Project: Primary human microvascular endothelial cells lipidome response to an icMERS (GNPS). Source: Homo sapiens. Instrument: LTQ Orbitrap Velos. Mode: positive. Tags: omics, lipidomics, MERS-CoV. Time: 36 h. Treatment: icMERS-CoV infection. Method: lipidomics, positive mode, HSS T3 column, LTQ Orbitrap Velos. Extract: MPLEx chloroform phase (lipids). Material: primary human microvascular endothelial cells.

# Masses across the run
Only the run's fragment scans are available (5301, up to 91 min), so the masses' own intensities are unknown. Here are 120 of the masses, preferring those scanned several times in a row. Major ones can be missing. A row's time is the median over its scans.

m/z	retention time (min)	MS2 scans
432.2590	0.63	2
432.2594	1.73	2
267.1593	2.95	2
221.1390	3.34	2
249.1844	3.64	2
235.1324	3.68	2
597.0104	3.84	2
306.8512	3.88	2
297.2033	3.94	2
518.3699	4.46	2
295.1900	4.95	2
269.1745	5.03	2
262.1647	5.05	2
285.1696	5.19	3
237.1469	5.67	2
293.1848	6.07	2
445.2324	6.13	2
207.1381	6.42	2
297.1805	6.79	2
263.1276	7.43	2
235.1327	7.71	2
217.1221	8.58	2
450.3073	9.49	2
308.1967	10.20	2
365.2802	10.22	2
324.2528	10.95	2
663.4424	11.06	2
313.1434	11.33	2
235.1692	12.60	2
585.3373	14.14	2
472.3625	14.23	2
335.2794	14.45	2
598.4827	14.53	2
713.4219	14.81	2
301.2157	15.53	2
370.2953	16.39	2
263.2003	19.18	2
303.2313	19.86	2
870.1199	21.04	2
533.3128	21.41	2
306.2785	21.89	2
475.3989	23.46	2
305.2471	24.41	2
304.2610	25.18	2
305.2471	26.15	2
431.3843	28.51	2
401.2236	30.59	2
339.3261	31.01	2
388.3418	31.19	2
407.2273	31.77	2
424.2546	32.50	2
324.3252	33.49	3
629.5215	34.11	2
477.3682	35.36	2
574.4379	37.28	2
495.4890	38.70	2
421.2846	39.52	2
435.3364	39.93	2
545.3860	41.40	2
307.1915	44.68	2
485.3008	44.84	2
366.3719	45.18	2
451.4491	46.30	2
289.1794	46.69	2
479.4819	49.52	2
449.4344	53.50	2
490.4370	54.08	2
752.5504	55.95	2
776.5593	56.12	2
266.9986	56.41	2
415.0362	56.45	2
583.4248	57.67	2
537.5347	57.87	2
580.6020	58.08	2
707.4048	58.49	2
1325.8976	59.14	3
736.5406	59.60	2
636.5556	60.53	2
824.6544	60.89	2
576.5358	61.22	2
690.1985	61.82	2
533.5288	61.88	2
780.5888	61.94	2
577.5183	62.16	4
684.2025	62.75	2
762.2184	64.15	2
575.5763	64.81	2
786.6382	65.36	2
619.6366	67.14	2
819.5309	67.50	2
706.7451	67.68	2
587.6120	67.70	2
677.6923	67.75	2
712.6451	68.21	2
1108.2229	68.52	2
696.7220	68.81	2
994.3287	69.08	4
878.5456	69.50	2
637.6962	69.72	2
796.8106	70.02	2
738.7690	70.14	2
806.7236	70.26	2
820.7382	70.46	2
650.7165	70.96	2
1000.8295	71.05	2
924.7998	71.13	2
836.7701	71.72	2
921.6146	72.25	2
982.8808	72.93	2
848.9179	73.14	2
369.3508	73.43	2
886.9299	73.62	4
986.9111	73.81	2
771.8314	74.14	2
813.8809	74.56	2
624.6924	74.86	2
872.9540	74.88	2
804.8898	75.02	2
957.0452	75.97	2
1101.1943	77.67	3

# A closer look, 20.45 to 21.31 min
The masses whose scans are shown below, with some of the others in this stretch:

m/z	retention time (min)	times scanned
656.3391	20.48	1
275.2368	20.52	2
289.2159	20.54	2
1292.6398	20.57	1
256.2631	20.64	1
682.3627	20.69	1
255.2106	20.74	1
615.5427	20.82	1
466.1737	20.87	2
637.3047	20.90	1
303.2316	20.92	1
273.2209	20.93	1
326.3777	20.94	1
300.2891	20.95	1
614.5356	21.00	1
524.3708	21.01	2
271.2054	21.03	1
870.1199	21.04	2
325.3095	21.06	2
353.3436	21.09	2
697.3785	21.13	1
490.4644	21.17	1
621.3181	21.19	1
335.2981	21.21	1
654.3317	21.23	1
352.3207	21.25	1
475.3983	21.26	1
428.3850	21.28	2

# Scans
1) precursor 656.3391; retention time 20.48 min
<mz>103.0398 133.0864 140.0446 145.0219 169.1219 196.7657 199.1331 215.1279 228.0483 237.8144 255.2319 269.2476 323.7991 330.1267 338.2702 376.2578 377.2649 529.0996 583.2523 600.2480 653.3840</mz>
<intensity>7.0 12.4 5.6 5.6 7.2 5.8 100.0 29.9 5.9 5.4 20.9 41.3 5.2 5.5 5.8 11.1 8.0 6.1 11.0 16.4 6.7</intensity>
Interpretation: Formula candidates: C34H51NNaO10+, score 0.19. By mass alone: 133.0864 C6H13O3+.

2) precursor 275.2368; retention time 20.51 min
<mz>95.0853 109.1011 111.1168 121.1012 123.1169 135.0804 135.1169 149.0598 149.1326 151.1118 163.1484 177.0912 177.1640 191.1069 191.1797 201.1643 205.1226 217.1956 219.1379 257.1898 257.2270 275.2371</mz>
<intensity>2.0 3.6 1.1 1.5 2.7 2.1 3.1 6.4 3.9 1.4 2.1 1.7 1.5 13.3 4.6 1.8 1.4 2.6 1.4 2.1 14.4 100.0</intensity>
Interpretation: Ion formula C19H31O+; adduct and structure open.
Annotated peaks:
  95.0853: C7H11+
  109.1011: C8H13+
  111.1168: C8H15+
  121.1012: C9H13+
  123.1169: C9H15+
  135.0804: C9H11O+
  135.1169: C10H15+
  149.1326: C11H17+
  151.1118: C10H15O+
  163.1484: C12H19+
  177.1640: C13H21+ loss of C6H10O
  191.1797: C14H23+ loss of C5H8O
  201.1643: C15H21+ loss of C4H10O
  217.1956: C16H25+ loss of C3H6O
  257.2270: C19H29+ loss of H2O
  275.2371: C19H31O+ (precursor)

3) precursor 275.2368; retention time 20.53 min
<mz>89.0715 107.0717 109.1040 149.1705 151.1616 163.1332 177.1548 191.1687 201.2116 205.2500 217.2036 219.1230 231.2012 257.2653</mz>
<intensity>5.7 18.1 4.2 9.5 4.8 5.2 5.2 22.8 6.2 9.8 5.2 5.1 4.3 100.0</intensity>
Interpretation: Tentative composition C19H31O+. Much of the strong signal is not assigned to this ion.

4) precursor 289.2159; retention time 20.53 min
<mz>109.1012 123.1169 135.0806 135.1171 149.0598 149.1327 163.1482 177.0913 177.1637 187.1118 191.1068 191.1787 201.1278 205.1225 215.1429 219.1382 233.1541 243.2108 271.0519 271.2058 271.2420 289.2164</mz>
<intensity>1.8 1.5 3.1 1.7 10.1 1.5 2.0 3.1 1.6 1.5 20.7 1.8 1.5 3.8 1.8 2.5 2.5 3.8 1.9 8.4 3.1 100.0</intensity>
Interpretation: Ion formula C19H29O2+; adduct and structure open.
Annotated peaks:
  109.1012: C8H13+
  123.1169: C9H15+
  135.0806: C9H11O+
  135.1171: C10H15+
  149.0598: C9H9O2+
  149.1327: C11H17+
  163.1482: C12H19+
  177.0913: C11H13O2+
  177.1637: C13H21+
  187.1118: C13H15O+
  191.1068: C12H15O2+ loss of C7H14
  191.1787: C14H23+ loss of C5H6O2
  201.1278: C14H17O+ loss of C5H12O
  205.1225: C13H17O2+ loss of C6H12
  215.1429: C15H19O+ loss of C4H10O
  219.1382: C14H19O2+ loss of C5H10
  233.1541: C15H21O2+ loss of C4H8
  243.2108: C18H27+ loss of CH2O2
  271.2058: C19H27O+ loss of H2O
  289.2164: C19H29O2+ (precursor)

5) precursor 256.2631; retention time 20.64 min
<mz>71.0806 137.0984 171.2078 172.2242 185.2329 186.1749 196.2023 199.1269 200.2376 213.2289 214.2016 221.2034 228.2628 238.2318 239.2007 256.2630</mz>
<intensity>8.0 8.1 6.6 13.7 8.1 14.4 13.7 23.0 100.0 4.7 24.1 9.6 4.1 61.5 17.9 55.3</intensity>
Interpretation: Tentative composition C16H34NO+. Much of the strong signal is not assigned to this ion.

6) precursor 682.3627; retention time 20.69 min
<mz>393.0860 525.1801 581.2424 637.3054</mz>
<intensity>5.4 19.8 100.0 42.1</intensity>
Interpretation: Formula candidates: C31H56NO15+, score 0.78. Under C31H56NO15+: fragments: 637.3054 C29H49O15+, 581.2424 C25H41O15+, 525.1801 C21H33O15+, 393.0860 C11H21O15+. Mass differences fit C2H7N to 637.3054.

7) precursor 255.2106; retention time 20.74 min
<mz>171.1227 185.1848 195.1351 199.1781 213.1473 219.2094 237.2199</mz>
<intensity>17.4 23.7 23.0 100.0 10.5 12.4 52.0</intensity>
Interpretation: Tentative composition C19H27+. Another ion of the same compound would help confirm this. Much of the strong signal is not assigned to this ion.

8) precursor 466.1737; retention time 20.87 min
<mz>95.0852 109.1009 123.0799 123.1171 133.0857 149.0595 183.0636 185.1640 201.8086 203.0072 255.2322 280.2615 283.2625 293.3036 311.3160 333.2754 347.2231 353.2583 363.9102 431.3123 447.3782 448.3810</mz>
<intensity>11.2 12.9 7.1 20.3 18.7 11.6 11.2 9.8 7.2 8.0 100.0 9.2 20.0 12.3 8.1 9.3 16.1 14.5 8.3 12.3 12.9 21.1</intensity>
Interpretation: By mass alone: 123.1171 C9H15+, 109.1009 C8H13+, 95.0852 C7H11+.

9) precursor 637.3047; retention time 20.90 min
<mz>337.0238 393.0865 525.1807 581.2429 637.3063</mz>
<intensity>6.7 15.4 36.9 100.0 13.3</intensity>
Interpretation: Formula candidates: C29H49O15+, score 0.71. Top candidate: [M+H]+ of C29H48O15. Under C29H49O15+: fragments: 581.2429 C25H41O15+, 525.1807 C21H33O15+, 393.0865 C11H21O15+. Mass differences fit C4H8 to 581.2429.

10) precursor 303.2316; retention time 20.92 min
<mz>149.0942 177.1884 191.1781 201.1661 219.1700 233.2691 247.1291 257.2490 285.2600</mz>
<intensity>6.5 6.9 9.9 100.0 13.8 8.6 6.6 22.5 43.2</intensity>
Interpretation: Ion formula C20H31O2+; adduct and structure open. This scan alone may not settle the call. Much of the strong signal is not assigned to this ion.

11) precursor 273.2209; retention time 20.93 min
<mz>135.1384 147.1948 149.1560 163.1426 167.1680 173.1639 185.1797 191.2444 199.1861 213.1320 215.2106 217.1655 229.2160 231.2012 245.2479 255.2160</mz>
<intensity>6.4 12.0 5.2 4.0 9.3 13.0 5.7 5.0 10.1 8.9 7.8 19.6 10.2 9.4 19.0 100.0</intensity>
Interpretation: Ion formula C19H29O+; adduct and structure open. This scan alone may not settle the call. Much of the strong signal is not assigned to this ion.

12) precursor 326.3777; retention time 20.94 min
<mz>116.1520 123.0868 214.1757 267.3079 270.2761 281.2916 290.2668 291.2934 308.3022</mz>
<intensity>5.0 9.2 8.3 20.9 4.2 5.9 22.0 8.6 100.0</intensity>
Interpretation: Tentative composition C22H48N+. Much of the strong signal is not assigned to this ion.

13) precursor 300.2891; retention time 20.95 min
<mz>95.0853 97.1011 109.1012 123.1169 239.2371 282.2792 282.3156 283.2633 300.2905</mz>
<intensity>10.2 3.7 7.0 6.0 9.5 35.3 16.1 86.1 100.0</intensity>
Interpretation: Tentatively Palmitoylethanolamide, CCCCCCCCCCCCCCCC(=O)NCCO or a related isomer (C18H37NO2, [M+H]+). Class: Organonitrogen compounds.
Annotated peaks:
  95.0853: C7H11+
  97.1011: C7H13+
  109.1012: C8H13+
  123.1169: C9H15+
  239.2371: C16H31O+ loss of C2H7NO
  282.2792: C18H36NO+ loss of H2O
  283.2633: C18H35O2+ loss of NH3
  300.2905: C18H38NO2+ (precursor)

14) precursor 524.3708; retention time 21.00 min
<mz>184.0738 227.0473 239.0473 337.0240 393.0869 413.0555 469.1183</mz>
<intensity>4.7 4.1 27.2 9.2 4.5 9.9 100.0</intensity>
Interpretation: Ion formula C26H55NO7P+; adduct and structure open. Much of the strong signal is not assigned to this ion.

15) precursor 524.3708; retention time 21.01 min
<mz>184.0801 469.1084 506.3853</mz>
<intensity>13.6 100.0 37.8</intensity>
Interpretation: Tentative composition C26H55NO7P+. Much of the strong signal is not assigned to this ion.

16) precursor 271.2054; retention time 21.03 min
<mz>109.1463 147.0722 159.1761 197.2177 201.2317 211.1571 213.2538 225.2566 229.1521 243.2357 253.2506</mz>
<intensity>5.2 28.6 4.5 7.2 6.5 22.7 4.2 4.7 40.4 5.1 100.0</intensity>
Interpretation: Tentative composition C19H27O+. Another ion of the same compound would help confirm this. Much of the strong signal is not assigned to this ion.

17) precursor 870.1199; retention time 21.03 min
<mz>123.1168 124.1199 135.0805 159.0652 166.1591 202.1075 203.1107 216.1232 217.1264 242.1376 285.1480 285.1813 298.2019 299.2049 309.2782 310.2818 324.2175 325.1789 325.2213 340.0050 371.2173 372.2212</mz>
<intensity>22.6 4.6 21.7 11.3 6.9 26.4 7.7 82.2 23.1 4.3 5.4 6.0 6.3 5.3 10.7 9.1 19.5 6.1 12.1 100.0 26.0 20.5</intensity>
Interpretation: By mass alone: 166.1591 C11H20N+, 135.0805 C9H11O+, 123.1168 C9H15+.

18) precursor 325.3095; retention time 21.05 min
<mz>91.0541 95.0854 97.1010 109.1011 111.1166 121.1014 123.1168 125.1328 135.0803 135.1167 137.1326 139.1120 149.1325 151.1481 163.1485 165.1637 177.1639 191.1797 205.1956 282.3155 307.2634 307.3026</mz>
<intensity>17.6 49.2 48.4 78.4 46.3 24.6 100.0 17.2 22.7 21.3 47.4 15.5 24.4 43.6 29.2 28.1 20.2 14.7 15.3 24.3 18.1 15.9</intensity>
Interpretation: Likely formula C21H40O2 ([M+H]+, ion C21H41O2+).
Annotated peaks:
  91.0541: C7H7+
  95.0854: C7H11+
  97.1010: C7H13+
  109.1011: C8H13+
  111.1166: C8H15+
  121.1014: C9H13+
  123.1168: C9H15+
  125.1328: C9H17+
  135.1167: C10H15+
  137.1326: C10H17+
  139.1120: C9H15O+
  149.1325: C11H17+
  151.1481: C11H19+
  163.1485: C12H19+
  165.1637: C12H21+
  177.1639: C13H21+

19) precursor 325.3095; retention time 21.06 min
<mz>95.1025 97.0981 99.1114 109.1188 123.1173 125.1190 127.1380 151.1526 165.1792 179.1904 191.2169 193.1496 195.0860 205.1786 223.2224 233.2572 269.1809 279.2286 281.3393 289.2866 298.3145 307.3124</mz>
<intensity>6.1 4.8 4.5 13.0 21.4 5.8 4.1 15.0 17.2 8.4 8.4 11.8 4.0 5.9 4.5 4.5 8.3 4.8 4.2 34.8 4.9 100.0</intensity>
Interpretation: Ion formula C21H41O2+; adduct and structure open. This scan alone may not settle the call. Much of the strong signal is not assigned to this ion.

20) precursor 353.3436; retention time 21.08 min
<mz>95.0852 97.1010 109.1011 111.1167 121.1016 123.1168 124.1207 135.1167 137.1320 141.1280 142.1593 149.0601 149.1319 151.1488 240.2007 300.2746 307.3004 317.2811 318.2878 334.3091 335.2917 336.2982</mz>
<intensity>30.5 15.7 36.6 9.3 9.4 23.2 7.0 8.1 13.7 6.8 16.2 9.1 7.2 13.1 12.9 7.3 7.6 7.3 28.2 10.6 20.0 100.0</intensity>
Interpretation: By mass alone: 151.1488 C11H19+, 149.1319 C11H17+, 142.1593 C9H20N+, 141.1280 C9H17O+, 137.1320 C10H17+, 135.1167 C10H15+, 123.1168 C9H15+, 121.1016 C9H13+, 111.1167 C8H15+, 109.1011 C8H13+, 97.1010 C7H13+, 95.0852 C7H11+.

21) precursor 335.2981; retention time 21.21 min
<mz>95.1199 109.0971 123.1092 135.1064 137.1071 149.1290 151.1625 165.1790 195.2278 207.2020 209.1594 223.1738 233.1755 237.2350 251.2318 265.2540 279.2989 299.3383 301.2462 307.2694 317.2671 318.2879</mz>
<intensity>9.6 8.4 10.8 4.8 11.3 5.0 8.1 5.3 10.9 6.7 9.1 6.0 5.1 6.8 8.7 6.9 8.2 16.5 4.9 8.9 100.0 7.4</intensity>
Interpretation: Not annotated.

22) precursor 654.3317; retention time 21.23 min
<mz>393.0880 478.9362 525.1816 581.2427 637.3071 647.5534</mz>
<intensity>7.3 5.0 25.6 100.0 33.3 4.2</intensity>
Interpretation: Tentative composition C33H54NO8P2+. This spectrum alone may not be enough to confirm it.
Ranked candidates for C33H50O8P2 [M+NH4]+:
  CC(C)(C)c1ccc(OP2(=O)OCC3(CO2)COP(=O)(Oc2ccc(C(C)(C)C)cc2C(C)(C)C)OC3)c(C(C)(C)C)c1 30%
  none of these 70%
Annotated peaks:
  393.0880: C15H23O8P2+
  525.1816: C25H35O8P2+
  581.2427: C29H43O8P2+ loss of C4H11N
  637.3071: C33H51O8P2+ loss of NH3

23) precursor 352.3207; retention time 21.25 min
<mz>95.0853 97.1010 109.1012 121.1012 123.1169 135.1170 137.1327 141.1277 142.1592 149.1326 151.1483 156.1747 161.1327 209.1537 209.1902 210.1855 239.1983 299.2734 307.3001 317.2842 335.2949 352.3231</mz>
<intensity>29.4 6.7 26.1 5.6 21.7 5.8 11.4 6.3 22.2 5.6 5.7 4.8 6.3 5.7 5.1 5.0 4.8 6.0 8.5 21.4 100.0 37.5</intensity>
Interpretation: Ion formula C22H42NO2+; adduct and structure open.
Annotated peaks:
  95.0853: C7H11+
  97.1010: C7H13+
  109.1012: C8H13+
  121.1012: C9H13+
  123.1169: C9H15+
  135.1170: C10H15+
  137.1327: C10H17+
  141.1277: C9H17O+
  142.1592: C9H20N+
  149.1326: C11H17+
  151.1483: C11H19+
  156.1747: C10H22N+
  161.1327: C12H17+
  209.1537: C13H21O2+
  209.1902: C14H25O+
  210.1855: C13H24NO+
  299.2734: C22H35+ loss of 2 H2O + NH3
  307.3001: C21H39O+ loss of CH3NO
  317.2842: C22H37O+ loss of H2O + NH3
  335.2949: C22H39O2+ loss of NH3
  352.3231: C22H42NO2+ (precursor)

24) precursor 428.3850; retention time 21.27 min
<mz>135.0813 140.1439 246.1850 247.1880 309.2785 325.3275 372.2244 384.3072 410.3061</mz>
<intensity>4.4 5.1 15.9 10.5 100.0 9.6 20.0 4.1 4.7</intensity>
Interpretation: Formula candidates: C24H50N3O3+, score 0.12. By mass alone: 140.1439 C9H18N+.

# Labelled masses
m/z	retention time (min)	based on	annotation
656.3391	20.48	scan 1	unassigned
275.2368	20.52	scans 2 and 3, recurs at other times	C19H31O+ (perhaps background, or a peak's tail)
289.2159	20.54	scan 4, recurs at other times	C19H29O2+ (perhaps background, or a peak's tail)
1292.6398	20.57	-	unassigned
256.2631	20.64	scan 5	tentatively C16H34NO+ (the spectrum may be mixed)
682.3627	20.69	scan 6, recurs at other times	unassigned (perhaps background, or a peak's tail)
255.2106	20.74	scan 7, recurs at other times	tentatively C19H27+ (the spectrum may be mixed) (perhaps background, or a peak's tail)
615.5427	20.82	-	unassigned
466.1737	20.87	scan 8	unassigned
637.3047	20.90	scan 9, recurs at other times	unassigned (perhaps background, or a peak's tail)
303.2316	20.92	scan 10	probably C20H31O2+ (the spectrum may be mixed)
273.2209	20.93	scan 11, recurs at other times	probably C19H29O+ (the spectrum may be mixed) (perhaps background, or a peak's tail)
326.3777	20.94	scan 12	tentatively C22H48N+ (the spectrum may be mixed)
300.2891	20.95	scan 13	tentatively Palmitoylethanolamide or an isomer, C18H37NO2 [M+H]+
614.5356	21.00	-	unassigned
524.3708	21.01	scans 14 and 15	probably C26H55NO7P+ (the spectrum may be mixed)
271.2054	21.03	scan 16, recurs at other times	tentatively C19H27O+ (the spectrum may be mixed) (perhaps background, or a peak's tail)
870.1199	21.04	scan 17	unassigned
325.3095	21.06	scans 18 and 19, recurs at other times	probably C21H40O2 [M+H]+ (perhaps background, or a peak's tail)
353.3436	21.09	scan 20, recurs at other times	unassigned (perhaps background, or a peak's tail)
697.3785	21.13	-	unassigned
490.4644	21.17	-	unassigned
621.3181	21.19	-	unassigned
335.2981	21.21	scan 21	unassigned
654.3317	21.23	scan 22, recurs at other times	tentatively C33H54NO8P2+ (perhaps background, or a peak's tail)
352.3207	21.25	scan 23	C22H42NO2+
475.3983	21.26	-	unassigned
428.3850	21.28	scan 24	unassigned